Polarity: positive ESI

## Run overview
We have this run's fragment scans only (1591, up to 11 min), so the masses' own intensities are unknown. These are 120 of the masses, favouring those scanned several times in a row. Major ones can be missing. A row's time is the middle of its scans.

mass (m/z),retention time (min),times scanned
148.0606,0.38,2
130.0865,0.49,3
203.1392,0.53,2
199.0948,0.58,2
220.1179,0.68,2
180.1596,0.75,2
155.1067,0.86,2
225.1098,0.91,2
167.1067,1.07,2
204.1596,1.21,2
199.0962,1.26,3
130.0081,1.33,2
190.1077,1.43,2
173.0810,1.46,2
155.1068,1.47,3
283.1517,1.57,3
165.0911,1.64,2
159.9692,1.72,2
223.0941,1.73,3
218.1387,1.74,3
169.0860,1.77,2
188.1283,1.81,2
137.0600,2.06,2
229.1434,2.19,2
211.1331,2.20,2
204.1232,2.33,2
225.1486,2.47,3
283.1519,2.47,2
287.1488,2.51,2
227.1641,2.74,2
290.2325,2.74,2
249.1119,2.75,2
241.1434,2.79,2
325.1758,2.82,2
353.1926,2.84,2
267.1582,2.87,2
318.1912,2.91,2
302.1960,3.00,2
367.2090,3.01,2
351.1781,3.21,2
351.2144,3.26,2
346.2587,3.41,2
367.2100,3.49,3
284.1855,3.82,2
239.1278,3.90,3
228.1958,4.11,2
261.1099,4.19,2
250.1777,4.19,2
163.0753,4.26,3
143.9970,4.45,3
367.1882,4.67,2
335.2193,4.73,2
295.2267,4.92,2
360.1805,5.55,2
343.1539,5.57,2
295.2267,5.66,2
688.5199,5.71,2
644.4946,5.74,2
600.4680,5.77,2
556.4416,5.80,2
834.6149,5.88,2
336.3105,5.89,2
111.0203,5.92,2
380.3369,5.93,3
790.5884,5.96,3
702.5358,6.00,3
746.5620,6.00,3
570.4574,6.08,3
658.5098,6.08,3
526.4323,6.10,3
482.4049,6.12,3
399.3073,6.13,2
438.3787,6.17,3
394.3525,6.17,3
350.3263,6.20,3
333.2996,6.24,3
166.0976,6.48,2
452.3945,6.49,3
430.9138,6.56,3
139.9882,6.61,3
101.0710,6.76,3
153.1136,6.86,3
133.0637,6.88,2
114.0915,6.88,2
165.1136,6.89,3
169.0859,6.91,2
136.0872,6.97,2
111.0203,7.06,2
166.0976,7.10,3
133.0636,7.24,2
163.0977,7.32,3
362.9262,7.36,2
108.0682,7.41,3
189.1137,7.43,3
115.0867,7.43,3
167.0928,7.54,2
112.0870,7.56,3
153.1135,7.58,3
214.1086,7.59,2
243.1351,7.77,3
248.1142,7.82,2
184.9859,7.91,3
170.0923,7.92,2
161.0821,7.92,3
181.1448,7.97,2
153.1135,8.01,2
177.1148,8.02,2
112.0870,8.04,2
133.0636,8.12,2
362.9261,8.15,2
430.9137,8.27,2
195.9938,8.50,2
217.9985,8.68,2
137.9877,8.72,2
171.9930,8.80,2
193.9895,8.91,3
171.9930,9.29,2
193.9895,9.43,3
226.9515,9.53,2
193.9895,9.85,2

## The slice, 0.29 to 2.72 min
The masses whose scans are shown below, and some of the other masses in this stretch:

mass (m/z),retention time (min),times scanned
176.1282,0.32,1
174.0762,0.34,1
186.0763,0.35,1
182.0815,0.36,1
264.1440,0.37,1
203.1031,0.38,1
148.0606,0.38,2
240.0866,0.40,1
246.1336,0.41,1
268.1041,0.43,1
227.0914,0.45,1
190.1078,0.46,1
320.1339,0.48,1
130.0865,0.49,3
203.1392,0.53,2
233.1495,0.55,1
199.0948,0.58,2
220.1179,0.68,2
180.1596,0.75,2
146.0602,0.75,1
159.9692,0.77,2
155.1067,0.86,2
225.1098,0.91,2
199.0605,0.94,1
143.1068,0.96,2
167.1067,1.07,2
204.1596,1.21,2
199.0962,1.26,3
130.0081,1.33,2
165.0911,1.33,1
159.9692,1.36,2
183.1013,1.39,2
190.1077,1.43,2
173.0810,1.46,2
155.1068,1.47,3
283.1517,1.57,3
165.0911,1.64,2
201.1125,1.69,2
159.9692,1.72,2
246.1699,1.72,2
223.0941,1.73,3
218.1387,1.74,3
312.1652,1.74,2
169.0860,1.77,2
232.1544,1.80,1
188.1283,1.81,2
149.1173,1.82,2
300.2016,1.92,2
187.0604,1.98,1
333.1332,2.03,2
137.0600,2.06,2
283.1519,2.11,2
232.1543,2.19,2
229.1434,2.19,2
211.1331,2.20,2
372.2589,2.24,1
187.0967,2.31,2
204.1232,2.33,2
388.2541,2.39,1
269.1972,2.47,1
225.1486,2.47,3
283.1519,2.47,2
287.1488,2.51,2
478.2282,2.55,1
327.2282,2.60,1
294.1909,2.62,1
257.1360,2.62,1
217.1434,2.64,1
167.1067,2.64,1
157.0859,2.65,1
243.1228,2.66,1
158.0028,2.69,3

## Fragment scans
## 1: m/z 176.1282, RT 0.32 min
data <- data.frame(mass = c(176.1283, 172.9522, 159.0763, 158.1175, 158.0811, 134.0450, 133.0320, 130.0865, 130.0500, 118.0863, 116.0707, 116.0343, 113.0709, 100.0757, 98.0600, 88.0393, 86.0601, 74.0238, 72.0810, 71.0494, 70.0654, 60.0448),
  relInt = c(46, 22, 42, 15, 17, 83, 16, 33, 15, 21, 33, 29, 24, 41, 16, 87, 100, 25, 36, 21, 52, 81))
Likely formula C8H17NO3 ([M+H]+, ion C8H18NO3+). (p = 0.96).
Annotated peaks: 176.1283 = C8H18NO3+ precursor; 158.1175 = C8H16NO2+ (loss of H2O); 130.0865 = C6H12NO2+ (loss of C2H6O); 118.0863 = C5H12NO2+ (loss of C3H6O); 116.0707 = C5H10NO2+ (loss of C3H8O); 100.0757 = C5H10NO+ (loss of C3H8O2); 98.0600 = C5H8NO+; 88.0393 = C3H6NO2+ (loss of C5H12O); 86.0601 = C4H8NO+ (loss of C4H10O2); 74.0238 = C2H4NO2+; 72.0810 = C4H10N+; 71.0494 = C4H7O+; 70.0654 = C4H8N+; 60.0448 = C2H6NO+
Chance of each structure for C8H17NO3 [M+H]+: 2-(1-hydroxypropan-2-ylamino)-3-methylbutanoic acid, CC(CO)NC(C(=O)O)C(C)C 15%; 2-(1-hydroxypropan-2-ylamino)pentanoic acid, CCCC(NC(C)CO)C(=O)O 8%; not listed 77%

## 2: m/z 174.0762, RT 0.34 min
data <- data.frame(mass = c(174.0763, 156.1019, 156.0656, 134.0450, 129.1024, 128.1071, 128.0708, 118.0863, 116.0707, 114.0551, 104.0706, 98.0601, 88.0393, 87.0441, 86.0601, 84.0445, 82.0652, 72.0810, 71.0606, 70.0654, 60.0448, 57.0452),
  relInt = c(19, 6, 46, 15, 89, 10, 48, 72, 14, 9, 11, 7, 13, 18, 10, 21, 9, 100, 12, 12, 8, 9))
The ion is C7H12NO4+. (p = 0.99).
Annotated peaks: 174.0763 = C7H12NO4+ precursor; 156.0656 = C7H10NO3+ (loss of H2O); 134.0450 = C4H8NO4+ (loss of C3H4); 128.0708 = C6H10NO2+ (loss of CH2O2); 118.0863 = C5H12NO2+ (loss of C2O2); 116.0707 = C5H10NO2+ (loss of C2H2O2); 114.0551 = C5H8NO2+ (loss of C2H4O2); 104.0706 = C4H10NO2+ (loss of C3H2O2); 98.0601 = C5H8NO+ (loss of C2H4O3); 88.0393 = C3H6NO2+ (loss of C4H6O2); 87.0441 = C4H7O2+ (loss of C3H5NO2); 86.0601 = C4H8NO+ (loss of C3H4O3); 84.0445 = C4H6NO+ (loss of C3H6O3); 82.0652 = C5H8N+ (loss of C2H4O4); 72.0810 = C4H10N+; 70.0654 = C4H8N+; 60.0448 = C2H6NO+

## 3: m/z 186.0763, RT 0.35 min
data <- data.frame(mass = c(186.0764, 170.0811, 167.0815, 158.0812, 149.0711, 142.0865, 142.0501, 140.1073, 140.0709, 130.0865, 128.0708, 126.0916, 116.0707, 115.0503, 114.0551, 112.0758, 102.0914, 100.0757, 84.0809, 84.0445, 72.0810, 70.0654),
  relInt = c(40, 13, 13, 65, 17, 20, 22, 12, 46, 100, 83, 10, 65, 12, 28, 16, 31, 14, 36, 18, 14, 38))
The ion is C8H12NO4+. (p = 1.00).
Annotated peaks: 186.0764 = C8H12NO4+ precursor; 158.0812 = C7H12NO3+ (loss of CO); 142.0865 = C7H12NO2+ (loss of CO2); 142.0501 = C6H8NO3+ (loss of C2H4O); 140.0709 = C7H10NO2+ (loss of CH2O2); 130.0865 = C6H12NO2+ (loss of C2O2); 128.0708 = C6H10NO2+ (loss of C2H2O2); 116.0707 = C5H10NO2+ (loss of C3H2O2); 114.0551 = C5H8NO2+ (loss of C3H4O2); 112.0758 = C6H10NO+ (loss of C2H2O3); 102.0914 = C5H12NO+ (loss of C3O3); 100.0757 = C5H10NO+ (loss of C3H2O3); 84.0809 = C5H10N+; 84.0445 = C4H6NO+; 72.0810 = C4H10N+; 70.0654 = C4H8N+

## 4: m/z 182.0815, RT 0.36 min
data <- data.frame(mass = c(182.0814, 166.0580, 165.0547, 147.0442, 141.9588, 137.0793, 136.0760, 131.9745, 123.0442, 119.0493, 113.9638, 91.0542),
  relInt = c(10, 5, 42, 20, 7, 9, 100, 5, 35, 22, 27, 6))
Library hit: Tyrosine; C9H11NO3; [M+H]+; NC(Cc1ccc(O)cc1)C(=O)O. Belongs to Carboxylic acids and derivatives.
Annotated peaks: 182.0814 = C9H12NO3+ precursor; 165.0547 = C9H9O3+ (loss of NH3); 147.0442 = C9H7O2+ (loss of H2O + NH3); 136.0760 = C8H10NO+ (loss of CH2O2); 123.0442 = C7H7O2+ (loss of C2H5NO); 119.0493 = C8H7O+ (loss of CH5NO2); 91.0542 = C7H7+ (loss of C2H5NO3)

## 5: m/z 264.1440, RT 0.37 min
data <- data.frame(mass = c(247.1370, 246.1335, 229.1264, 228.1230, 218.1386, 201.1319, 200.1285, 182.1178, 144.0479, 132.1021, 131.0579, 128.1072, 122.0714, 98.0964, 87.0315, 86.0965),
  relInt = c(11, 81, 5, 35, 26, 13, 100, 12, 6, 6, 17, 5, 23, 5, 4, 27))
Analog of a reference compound (CC(C)(C)C(N)C(=O)OCC(=O)C(O)C(O)C(O)CO); mass difference -30.0106, -CH2O. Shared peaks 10, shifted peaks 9. Likely C11H21NO6, observed as [M+H]+. Treat the relationship as a lead only.
Annotated peaks: 246.1335 = C11H20NO5+ (loss of H2O); 228.1230 = C11H18NO4+ (loss of 2 H2O); 218.1386 = C10H20NO4+ (loss of CH2O2); 200.1285 = C10H18NO3+ (loss of CH2O2 + H2O); 182.1178 = C10H16NO2+; 132.1021 = C6H14NO2+; 128.1072 = C7H14NO+; 98.0964 = C6H12N+; 86.0965 = C5H12N+

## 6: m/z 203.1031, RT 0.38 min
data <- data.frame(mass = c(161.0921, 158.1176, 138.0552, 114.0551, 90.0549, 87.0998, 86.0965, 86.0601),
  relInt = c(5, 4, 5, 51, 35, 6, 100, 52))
[M+H]+ of C8H14N2O4; a weak lead is 2-[[(2S)-2-acetamidopropanoyl]amino]propanoic acid, CC(=O)NC(C)C(=O)NC(C)C(=O)O or something close to it. (p = 0.66). Likely class: Carboxylic acids and derivatives.
Annotated peaks: 161.0921 = C6H13N2O3+ (loss of C2H2O); 138.0552 = C7H8NO2+; 114.0551 = C5H8NO2+ (loss of C3H7NO2); 90.0549 = C3H8NO2+; 86.0965 = C5H12N+; 86.0601 = C4H8NO+

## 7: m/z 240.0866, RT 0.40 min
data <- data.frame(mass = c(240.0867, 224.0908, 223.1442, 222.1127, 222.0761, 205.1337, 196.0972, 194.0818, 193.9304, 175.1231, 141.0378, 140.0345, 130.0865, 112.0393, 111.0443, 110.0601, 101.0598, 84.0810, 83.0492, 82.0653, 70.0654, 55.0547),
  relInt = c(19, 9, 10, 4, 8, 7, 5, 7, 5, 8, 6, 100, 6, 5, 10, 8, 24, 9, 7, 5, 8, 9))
Likely formula C11H13NO5 ([M+H]+, ion C11H14NO5+). (p = 0.89).
Annotated peaks: 240.0867 = C11H14NO5+ precursor; 222.0761 = C11H12NO4+ (loss of H2O); 196.0972 = C10H14NO3+ (loss of CO2); 194.0818 = C10H12NO3+ (loss of CH2O2); 140.0345 = C6H6NO3+; 112.0393 = C5H6NO2+; 111.0443 = C6H7O2+; 110.0601 = C6H8NO+; 101.0598 = C5H9O2+; 84.0810 = C5H10N+; 83.0492 = C5H7O+; 82.0653 = C5H8N+; 70.0654 = C4H8N+; 55.0547 = C4H7+

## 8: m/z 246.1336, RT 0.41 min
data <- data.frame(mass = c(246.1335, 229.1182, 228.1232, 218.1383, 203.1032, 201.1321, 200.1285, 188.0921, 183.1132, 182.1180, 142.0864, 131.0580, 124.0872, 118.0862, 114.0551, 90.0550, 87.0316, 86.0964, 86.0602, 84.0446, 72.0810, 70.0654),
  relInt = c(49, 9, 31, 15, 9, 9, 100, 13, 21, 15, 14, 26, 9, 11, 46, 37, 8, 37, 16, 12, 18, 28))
Appears at about the same time as scan 5, and together they fit one molecule, C11H21NO6, as [M+H]+ there and [M+H-H2O]+ here. That would make the ion C11H20NO5+.
Annotated peaks: 246.1335 = C11H20NO5+ precursor; 228.1232 = C11H18NO4+ (loss of H2O); 218.1383 = C10H20NO4+ (loss of CO); 200.1285 = C10H18NO3+ (loss of CH2O2); 188.0921 = C8H14NO4+ (loss of C3H6O); 182.1180 = C10H16NO2+ (loss of CH2O2 + H2O); 142.0864 = C7H12NO2+; 118.0862 = C5H12NO2+; 114.0551 = C5H8NO2+; 90.0550 = C3H8NO2+; 86.0964 = C5H12N+; 86.0602 = C4H8NO+; 84.0446 = C4H6NO+; 72.0810 = C4H10N+; 70.0654 = C4H8N+

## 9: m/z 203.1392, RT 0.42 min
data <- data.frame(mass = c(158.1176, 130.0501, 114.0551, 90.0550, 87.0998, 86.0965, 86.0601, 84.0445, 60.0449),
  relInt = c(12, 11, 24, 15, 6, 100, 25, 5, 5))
Likely formula C9H18N2O3 ([M+H]+, ion C9H19N2O3+). (p = 0.94). Likely class: Carboxylic acids and derivatives.
Annotated peaks: 158.1176 = C8H16NO2+ (loss of CH3NO); 130.0501 = C5H8NO3+ (loss of C4H11N); 114.0551 = C5H8NO2+ (loss of C4H11NO); 90.0550 = C3H8NO2+; 86.0965 = C5H12N+; 86.0601 = C4H8NO+; 84.0445 = C4H6NO+; 60.0449 = C2H6NO+
Chance of each structure for C9H18N2O3 [M+H]+: Leu-ala, CC(C)CC(N)C(=O)NC(C)C(=O)O 21%; H-ile-ala-oh, CCC(C)C(N)C(=O)NC(C)C(=O)O 6%; not listed 73%

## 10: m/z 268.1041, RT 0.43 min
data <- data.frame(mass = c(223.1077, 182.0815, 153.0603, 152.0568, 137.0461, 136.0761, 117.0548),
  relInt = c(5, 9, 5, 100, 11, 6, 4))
Likely formula C10H13N5O4 ([M+H]+, ion C10H14N5O4+). (p = 0.98). Likely class: Purine nucleosides.
Annotated peaks: 152.0568 = C5H6N5O+; 137.0461 = C5H5N4O+; 136.0761 = C8H10NO+; 117.0548 = C5H9O3+
Chance of each structure for C10H13N5O4 [M+H]+: 2'-Deoxyguanosine, N=c1nc(O)c2ncn(C3CC(O)C(CO)O3)c2[nH]1 21%; Nc1nc2nn(C3CC(O)C(CO)O3)cc2c(=O)[nH]1 6%; O=c1[nH]c(NC2CC(O)C(CO)O2)nc2nc[nH]c12 5%; not listed 68%

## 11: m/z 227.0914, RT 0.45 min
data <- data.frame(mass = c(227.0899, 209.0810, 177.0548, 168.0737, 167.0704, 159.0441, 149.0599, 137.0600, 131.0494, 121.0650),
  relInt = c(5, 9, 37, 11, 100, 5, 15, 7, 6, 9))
Likely formula C11H14O5 ([M+H]+, ion C11H15O5+). (p = 0.98).
Annotated peaks: 227.0899 = C11H15O5+ precursor; 209.0810 = C11H13O4+ (loss of H2O); 177.0548 = C10H9O3+; 167.0704 = C9H11O3+ (loss of C2H4O2); 159.0441 = C10H7O2+; 149.0599 = C9H9O2+ (loss of C2H6O3); 137.0600 = C8H9O2+ (loss of C3H6O3); 131.0494 = C9H7O+; 121.0650 = C8H9O+

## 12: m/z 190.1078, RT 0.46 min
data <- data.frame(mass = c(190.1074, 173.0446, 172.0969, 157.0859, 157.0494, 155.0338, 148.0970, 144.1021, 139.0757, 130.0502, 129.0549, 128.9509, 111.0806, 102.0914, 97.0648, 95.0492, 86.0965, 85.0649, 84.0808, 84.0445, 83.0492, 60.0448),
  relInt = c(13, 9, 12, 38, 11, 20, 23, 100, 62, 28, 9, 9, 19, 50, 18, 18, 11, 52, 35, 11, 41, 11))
The ion is C8H16NO4+. (p = 1.00). Likely class: Carboxylic acids and derivatives.
Annotated peaks: 190.1074 = C8H16NO4+ precursor; 172.0969 = C8H14NO3+ (loss of H2O); 148.0970 = C6H14NO3+ (loss of C2H2O); 144.1021 = C7H14NO2+ (loss of CH2O2); 130.0502 = C5H8NO3+ (loss of C3H8O); 129.0549 = C6H9O3+ (loss of C2H7NO); 111.0806 = C7H11O+ (loss of CH5NO3); 102.0914 = C5H12NO+ (loss of C3H4O3); 97.0648 = C6H9O+ (loss of C2H7NO3); 95.0492 = C6H7O+; 86.0965 = C5H12N+; 85.0649 = C5H9O+; 84.0808 = C5H10N+; 84.0445 = C4H6NO+; 83.0492 = C5H7O+; 60.0448 = C2H6NO+

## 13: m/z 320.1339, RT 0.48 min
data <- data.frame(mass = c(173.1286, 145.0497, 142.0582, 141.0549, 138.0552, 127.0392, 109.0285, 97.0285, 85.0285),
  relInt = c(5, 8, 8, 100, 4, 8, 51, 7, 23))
The ion is C13H22NO8+. (p = 1.00). Likely class: Organooxygen compounds.
Annotated peaks: 145.0497 = C6H9O4+; 141.0549 = C7H9O3+; 127.0392 = C6H7O3+; 109.0285 = C6H5O2+; 97.0285 = C5H5O2+; 85.0285 = C4H5O2+

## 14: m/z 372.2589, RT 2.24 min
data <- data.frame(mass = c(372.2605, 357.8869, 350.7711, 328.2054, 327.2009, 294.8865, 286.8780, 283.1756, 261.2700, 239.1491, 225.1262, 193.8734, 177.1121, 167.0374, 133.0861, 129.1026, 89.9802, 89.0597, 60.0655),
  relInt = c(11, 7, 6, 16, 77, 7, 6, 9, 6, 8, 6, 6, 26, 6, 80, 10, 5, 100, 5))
Likely formula C16H34O8 ([M+NH4]+, ion C16H38NO8+). (p = 0.92). Likely class: Organooxygen compounds.
Annotated peaks: 372.2605 = C16H38NO8+ precursor; 327.2009 = C14H31O8+ (loss of C2H7N); 283.1756 = C12H27O7+ (loss of C4H11NO); 239.1491 = C10H23O6+; 177.1121 = C8H17O4+; 133.0861 = C6H13O3+; 89.0597 = C4H9O2+
Chance of each structure for C16H34O8 [M+NH4]+: CCOCCOCCOCCOCCOCCOCCOCCO 20%; not listed 80%

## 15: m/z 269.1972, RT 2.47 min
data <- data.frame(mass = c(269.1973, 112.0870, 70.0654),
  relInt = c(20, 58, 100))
Ion formula probably C13H25N4O2+. (p = 0.71).
Annotated peaks: 269.1973 = C13H25N4O2+ precursor; 112.0870 = C5H10N3+; 70.0654 = C4H8N+

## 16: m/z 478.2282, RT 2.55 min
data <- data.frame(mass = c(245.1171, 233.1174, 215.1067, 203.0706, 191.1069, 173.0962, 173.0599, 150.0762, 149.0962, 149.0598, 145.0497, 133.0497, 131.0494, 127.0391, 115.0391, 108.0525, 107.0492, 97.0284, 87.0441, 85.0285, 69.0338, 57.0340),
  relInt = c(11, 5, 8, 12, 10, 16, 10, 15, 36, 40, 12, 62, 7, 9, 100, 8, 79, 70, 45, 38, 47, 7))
[M+NH4]+ of C21H32O11; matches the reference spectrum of CC(CCc1ccc(O)cc1)OC1OC(COC2OCC(O)(CO)C2O)C(O)C(O)C1O. No standard was run, so an isomer is possible. Belongs to Lipids and lipid-like molecules / Fatty Acyls.
Annotated peaks: 245.1171 = C15H17O3+; 233.1174 = C14H17O3+; 215.1067 = C14H15O2+; 203.0706 = C12H11O3+; 191.1069 = C12H15O2+; 173.0962 = C12H13O+; 173.0599 = C11H9O2+; 150.0762 = C5H12NO4+; 149.0962 = C10H13O+; 149.0598 = C9H9O2+; 145.0497 = C6H9O4+; 133.0497 = C5H9O4+; 131.0494 = C9H7O+; 127.0391 = C6H7O3+; 115.0391 = C5H7O3+; 107.0492 = C7H7O+; 97.0284 = C5H5O2+; 87.0441 = C4H7O2+; 85.0285 = C4H5O2+; 69.0338 = C4H5O+; 57.0340 = C3H5O+

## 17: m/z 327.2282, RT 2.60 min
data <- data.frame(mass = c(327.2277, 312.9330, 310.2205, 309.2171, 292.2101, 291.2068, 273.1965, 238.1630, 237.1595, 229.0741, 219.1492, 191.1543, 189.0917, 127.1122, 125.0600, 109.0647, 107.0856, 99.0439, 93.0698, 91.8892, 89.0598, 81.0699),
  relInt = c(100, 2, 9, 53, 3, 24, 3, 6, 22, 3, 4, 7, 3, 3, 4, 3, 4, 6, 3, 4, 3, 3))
Ion formula probably C17H31N2O4+. This ion alone may not settle the call. (p = 0.77).
Annotated peaks: 327.2277 = C17H31N2O4+ precursor; 309.2171 = C17H29N2O3+ (loss of H2O); 291.2068 = C17H27N2O2+ (loss of 2 H2O); 273.1965 = C17H25N2O+ (loss of 3 H2O); 237.1595 = C13H21N2O2+ (loss of C4H10O2); 191.1543 = C12H19N2+; 127.1122 = C8H15O+; 125.0600 = C7H9O2+; 109.0647 = C7H9O+; 107.0856 = C8H11+; 99.0439 = C5H7O2+; 93.0698 = C7H9+; 81.0699 = C6H9+

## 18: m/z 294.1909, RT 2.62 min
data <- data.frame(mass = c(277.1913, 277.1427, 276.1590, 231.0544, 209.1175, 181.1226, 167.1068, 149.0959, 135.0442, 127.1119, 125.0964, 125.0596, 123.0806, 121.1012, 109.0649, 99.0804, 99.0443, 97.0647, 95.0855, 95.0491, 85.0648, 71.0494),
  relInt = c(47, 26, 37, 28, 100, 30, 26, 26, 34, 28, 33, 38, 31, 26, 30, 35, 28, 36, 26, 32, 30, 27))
Ion formula probably C13H28NO6+. A better scan would help confirm this. (p = 0.81).
Annotated peaks: 209.1175 = C12H17O3+; 181.1226 = C11H17O2+; 167.1068 = C10H15O2+; 149.0959 = C10H13O+; 135.0442 = C8H7O2+; 127.1119 = C8H15O+; 125.0964 = C8H13O+; 125.0596 = C7H9O2+; 123.0806 = C8H11O+; 121.1012 = C9H13+; 109.0649 = C7H9O+; 99.0804 = C6H11O+; 99.0443 = C5H7O2+; 97.0647 = C6H9O+; 95.0855 = C7H11+; 95.0491 = C6H7O+; 85.0648 = C5H9O+; 71.0494 = C4H7O+

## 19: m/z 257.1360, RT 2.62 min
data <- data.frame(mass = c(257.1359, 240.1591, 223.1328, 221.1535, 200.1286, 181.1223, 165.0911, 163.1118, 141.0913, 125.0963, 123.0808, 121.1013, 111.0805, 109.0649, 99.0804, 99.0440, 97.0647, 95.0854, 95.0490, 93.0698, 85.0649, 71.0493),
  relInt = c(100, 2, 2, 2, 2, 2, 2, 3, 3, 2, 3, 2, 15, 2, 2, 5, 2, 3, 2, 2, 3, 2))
Ion formula probably C11H22NaO5+. This ion alone may not settle the call. (p = 0.87).
Annotated peaks: 257.1359 = C11H22NaO5+ precursor; 181.1223 = C11H17O2+; 165.0911 = C10H13O2+; 163.1118 = C11H15O+; 141.0913 = C8H13O2+; 125.0963 = C8H13O+; 123.0808 = C8H11O+; 121.1013 = C9H13+; 111.0805 = C7H11O+; 109.0649 = C7H9O+; 99.0804 = C6H11O+; 99.0440 = C5H7O2+; 97.0647 = C6H9O+; 95.0854 = C7H11+; 95.0490 = C6H7O+; 93.0698 = C7H9+; 85.0649 = C5H9O+; 71.0493 = C4H7O+

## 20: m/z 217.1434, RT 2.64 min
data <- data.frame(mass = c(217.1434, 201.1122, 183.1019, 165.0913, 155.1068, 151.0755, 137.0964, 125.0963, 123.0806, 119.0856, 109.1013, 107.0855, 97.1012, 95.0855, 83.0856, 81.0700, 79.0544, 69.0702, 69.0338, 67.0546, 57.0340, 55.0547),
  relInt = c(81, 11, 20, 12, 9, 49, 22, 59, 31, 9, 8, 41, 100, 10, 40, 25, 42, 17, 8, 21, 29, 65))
Tentatively the lipid MG 8:0;O (C11H22O5, [M+H-H2O]+). (p = 0.75).
Annotated peaks: 217.1434 = C11H21O4+ precursor; 201.1122 = C10H17O4+ (loss of CH4); 183.1019 = C10H15O3+; 165.0913 = C10H13O2+; 155.1068 = C9H15O2+ (loss of C2H6O2); 151.0755 = C9H11O2+; 137.0964 = C9H13O+; 125.0963 = C8H13O+ (loss of C3H8O3); 123.0806 = C8H11O+; 119.0856 = C9H11+; 109.1013 = C8H13+; 107.0855 = C8H11+; 97.1012 = C7H13+; 95.0855 = C7H11+; 83.0856 = C6H11+; 81.0700 = C6H9+; 79.0544 = C6H7+; 69.0702 = C5H9+; 69.0338 = C4H5O+; 67.0546 = C5H7+; 57.0340 = C3H5O+; 55.0547 = C4H7+

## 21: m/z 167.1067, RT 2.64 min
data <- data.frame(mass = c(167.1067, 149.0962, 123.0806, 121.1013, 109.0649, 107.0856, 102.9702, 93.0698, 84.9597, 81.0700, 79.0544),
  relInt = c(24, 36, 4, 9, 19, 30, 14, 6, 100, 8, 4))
The ion is C10H15O2+.

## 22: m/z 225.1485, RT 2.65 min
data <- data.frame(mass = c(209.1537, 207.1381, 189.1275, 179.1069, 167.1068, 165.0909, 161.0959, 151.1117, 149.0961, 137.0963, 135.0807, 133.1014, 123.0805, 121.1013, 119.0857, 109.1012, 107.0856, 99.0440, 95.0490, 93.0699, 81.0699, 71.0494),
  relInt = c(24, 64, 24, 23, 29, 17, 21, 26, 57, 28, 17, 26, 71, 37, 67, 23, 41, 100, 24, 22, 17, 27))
Level 3: related to the [M+H]+ ion of 7-methylidene-10-oxo-4-propan-2-ylundec-5-enoic acid, C=C(C=CC(CCC(=O)O)C(C)C)CCC(C)=O, with -C2H4 (-28.0313 Da). (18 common, 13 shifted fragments) Ion C13H21O3+, neutral C13H20O3. The formula is firmer than the structure.
Annotated peaks: 207.1381 = C13H19O2+ (loss of H2O); 189.1275 = C13H17O+ (loss of 2 H2O); 179.1069 = C11H15O2+ (loss of C2H6O); 167.1068 = C10H15O2+ (loss of C3H6O); 165.0909 = C10H13O2+ (loss of C3H8O); 161.0959 = C11H13O+; 149.0961 = C10H13O+ (loss of C3H8O2); 137.0963 = C9H13O+ (loss of C4H8O2); 133.1014 = C10H13+ (loss of C3H8O3); 123.0805 = C8H11O+; 121.1013 = C9H13+; 119.0857 = C9H11+; 109.1012 = C8H13+; 107.0856 = C8H11+; 99.0440 = C5H7O2+; 95.0490 = C6H7O+; 93.0699 = C7H9+; 81.0699 = C6H9+

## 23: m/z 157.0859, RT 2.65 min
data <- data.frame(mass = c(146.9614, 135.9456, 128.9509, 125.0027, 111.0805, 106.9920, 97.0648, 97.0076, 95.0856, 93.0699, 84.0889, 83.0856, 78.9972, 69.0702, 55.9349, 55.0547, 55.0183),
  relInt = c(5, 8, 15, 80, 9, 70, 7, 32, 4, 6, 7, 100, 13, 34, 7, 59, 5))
Likely formula C8H12O3 ([M+H]+, ion C8H13O3+). Much of the strong signal is not assigned to this ion.

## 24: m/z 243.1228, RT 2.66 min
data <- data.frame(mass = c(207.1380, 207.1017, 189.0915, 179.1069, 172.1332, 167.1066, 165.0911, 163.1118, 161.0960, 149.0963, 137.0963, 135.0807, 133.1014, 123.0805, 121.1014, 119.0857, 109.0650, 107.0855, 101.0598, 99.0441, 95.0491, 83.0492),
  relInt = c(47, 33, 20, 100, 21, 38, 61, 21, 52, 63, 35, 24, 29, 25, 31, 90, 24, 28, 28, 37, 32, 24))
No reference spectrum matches. Formula: undetermined. Losses from the precursor: 2 H2O to 207.1017, 3 H2O to 189.0915, CH2O2 + H2O to 179.1069. Low-mass fragments fit 165.0911 C10H13O2+, 163.1118 C11H15O+, 149.0963 C10H13O+, 137.0963 C9H13O+, 135.0807 C9H11O+, 133.1014 C10H13+, 123.0805 C8H11O+, 121.1014 C9H13+, 119.0857 C9H11+, 109.0650 C7H9O+, 107.0855 C8H11+, 101.0598 C5H9O2+, 99.0441 C5H7O2+, 95.0491 C6H7O+, 83.0492 C5H7O+.

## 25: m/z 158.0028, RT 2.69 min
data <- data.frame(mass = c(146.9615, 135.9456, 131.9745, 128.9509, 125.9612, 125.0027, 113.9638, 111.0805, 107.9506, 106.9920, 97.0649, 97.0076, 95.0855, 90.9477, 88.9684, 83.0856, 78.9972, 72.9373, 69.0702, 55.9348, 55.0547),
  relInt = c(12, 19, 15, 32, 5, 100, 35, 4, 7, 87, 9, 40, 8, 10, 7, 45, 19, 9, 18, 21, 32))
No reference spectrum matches. Formula: undetermined.

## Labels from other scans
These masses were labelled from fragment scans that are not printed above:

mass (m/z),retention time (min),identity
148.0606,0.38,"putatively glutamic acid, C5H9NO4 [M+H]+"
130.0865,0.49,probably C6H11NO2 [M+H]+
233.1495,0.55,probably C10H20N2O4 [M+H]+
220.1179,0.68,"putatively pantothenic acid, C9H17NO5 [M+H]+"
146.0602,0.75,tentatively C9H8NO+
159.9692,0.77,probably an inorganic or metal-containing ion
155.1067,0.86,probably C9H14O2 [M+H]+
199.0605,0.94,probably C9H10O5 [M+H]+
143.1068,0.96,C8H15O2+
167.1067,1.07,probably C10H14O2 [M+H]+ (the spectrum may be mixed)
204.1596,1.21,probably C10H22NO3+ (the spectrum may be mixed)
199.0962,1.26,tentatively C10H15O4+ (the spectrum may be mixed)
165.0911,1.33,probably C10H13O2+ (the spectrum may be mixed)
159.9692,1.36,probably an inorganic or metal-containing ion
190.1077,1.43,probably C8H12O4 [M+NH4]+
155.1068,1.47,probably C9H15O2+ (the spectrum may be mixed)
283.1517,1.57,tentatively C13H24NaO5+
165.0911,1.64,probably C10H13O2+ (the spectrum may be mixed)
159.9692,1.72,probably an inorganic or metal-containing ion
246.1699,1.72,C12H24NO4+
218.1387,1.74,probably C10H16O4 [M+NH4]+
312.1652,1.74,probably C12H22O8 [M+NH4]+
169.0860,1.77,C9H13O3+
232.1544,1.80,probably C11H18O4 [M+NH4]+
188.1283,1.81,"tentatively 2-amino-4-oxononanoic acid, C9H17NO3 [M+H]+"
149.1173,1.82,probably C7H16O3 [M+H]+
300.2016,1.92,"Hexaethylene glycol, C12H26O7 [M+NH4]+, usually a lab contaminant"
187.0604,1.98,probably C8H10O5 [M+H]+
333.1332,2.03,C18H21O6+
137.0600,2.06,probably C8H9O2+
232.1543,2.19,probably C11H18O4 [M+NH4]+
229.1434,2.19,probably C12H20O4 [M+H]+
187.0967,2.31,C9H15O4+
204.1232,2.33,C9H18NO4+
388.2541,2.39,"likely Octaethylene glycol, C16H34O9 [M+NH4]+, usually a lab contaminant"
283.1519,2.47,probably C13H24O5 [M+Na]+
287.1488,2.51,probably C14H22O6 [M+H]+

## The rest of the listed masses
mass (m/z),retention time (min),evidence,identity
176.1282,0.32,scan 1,probably C8H17NO3 [M+H]+
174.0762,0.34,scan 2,C7H12NO4+
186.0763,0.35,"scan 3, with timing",probably [M+H-NH3]+ of the molecule that gives 203.1031 (C8H14N2O4)
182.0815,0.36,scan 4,"putatively Tyrosine, C9H11NO3 [M+H]+"
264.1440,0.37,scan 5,probably C11H21NO6 [M+H]+
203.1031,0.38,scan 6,"tentatively 2-[[(2S)-2-acetamidopropanoyl]amino]propanoic acid or an isomer, C8H14N2O4 [M+H]+"
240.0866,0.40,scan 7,probably C11H13NO5 [M+H]+
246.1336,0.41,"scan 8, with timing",probably [M+H-H2O]+ of the molecule that gives 264.1440 (C11H21NO6)
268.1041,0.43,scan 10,probably C10H13N5O4 [M+H]+
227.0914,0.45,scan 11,probably C11H14O5 [M+H]+
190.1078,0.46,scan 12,C8H16NO4+
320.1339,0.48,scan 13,C13H22NO8+
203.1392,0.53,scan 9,probably C9H18N2O3 [M+H]+
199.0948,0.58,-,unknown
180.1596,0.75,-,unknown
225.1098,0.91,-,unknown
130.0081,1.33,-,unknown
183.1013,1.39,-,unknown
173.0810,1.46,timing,probably [M+H]+ of the molecule that gives 190.1077 (C8H12O4)
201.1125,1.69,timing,probably [M+H]+ of the molecule that gives 218.1387 (C10H16O4)
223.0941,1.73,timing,probably [M+Na]+ of the molecule that gives 218.1387 (C10H16O4)
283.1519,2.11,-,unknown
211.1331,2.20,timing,probably [M+H-H2O]+ of the molecule that gives 229.1434 (C12H20O4)
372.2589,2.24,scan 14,probably C16H34O8 [M+NH4]+
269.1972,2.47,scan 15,tentatively C13H25N4O2+
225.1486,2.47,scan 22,probably C13H20O3 [M+H]+
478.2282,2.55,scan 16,"putatively CC(CCc1ccc(O)cc1)OC1OC(COC2OCC(O)(CO)C2O)C(O)C(O)C1O or an isomer, C21H32O11 [M+NH4]+"
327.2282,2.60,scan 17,tentatively C17H31N2O4+
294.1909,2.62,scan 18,tentatively C13H28NO6+
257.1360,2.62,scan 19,tentatively C11H22NaO5+
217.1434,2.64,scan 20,"tentatively MG 8:0;O, C11H22O5 [M+H-H2O]+"
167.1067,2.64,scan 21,probably C10H15O2+
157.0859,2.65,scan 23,probably C8H12O3 [M+H]+ (the spectrum may be mixed)
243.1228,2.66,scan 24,unknown
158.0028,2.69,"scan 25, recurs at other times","unknown (perhaps background, or a peak's tail)"

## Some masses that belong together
- At 0.37 min, 2 masses probably come from one molecule, C11H21NO6: 264.1440 [M+H]+ and 246.1336 [M+H-H2O]+.
- At 0.38 min, 2 masses probably come from one molecule, tentatively 2-[[(2S)-2-acetamidopropanoyl]amino]propanoic acid or an isomer (C8H14N2O4): 203.1031 [M+H]+ and 186.0763 [M+H-NH3]+.
- At 1.43 min, 2 masses probably come from one molecule, C8H12O4: 190.1077 [M+NH4]+ and 173.0810 [M+H]+.
- At 1.74 min, 3 masses probably come from one molecule, C10H16O4: 218.1387 [M+NH4]+, 201.1125 [M+H]+ and 223.0941 [M+Na]+.
- At 2.19 min, 2 masses probably come from one molecule, C12H20O4: 229.1434 [M+H]+ and 211.1331 [M+H-H2O]+.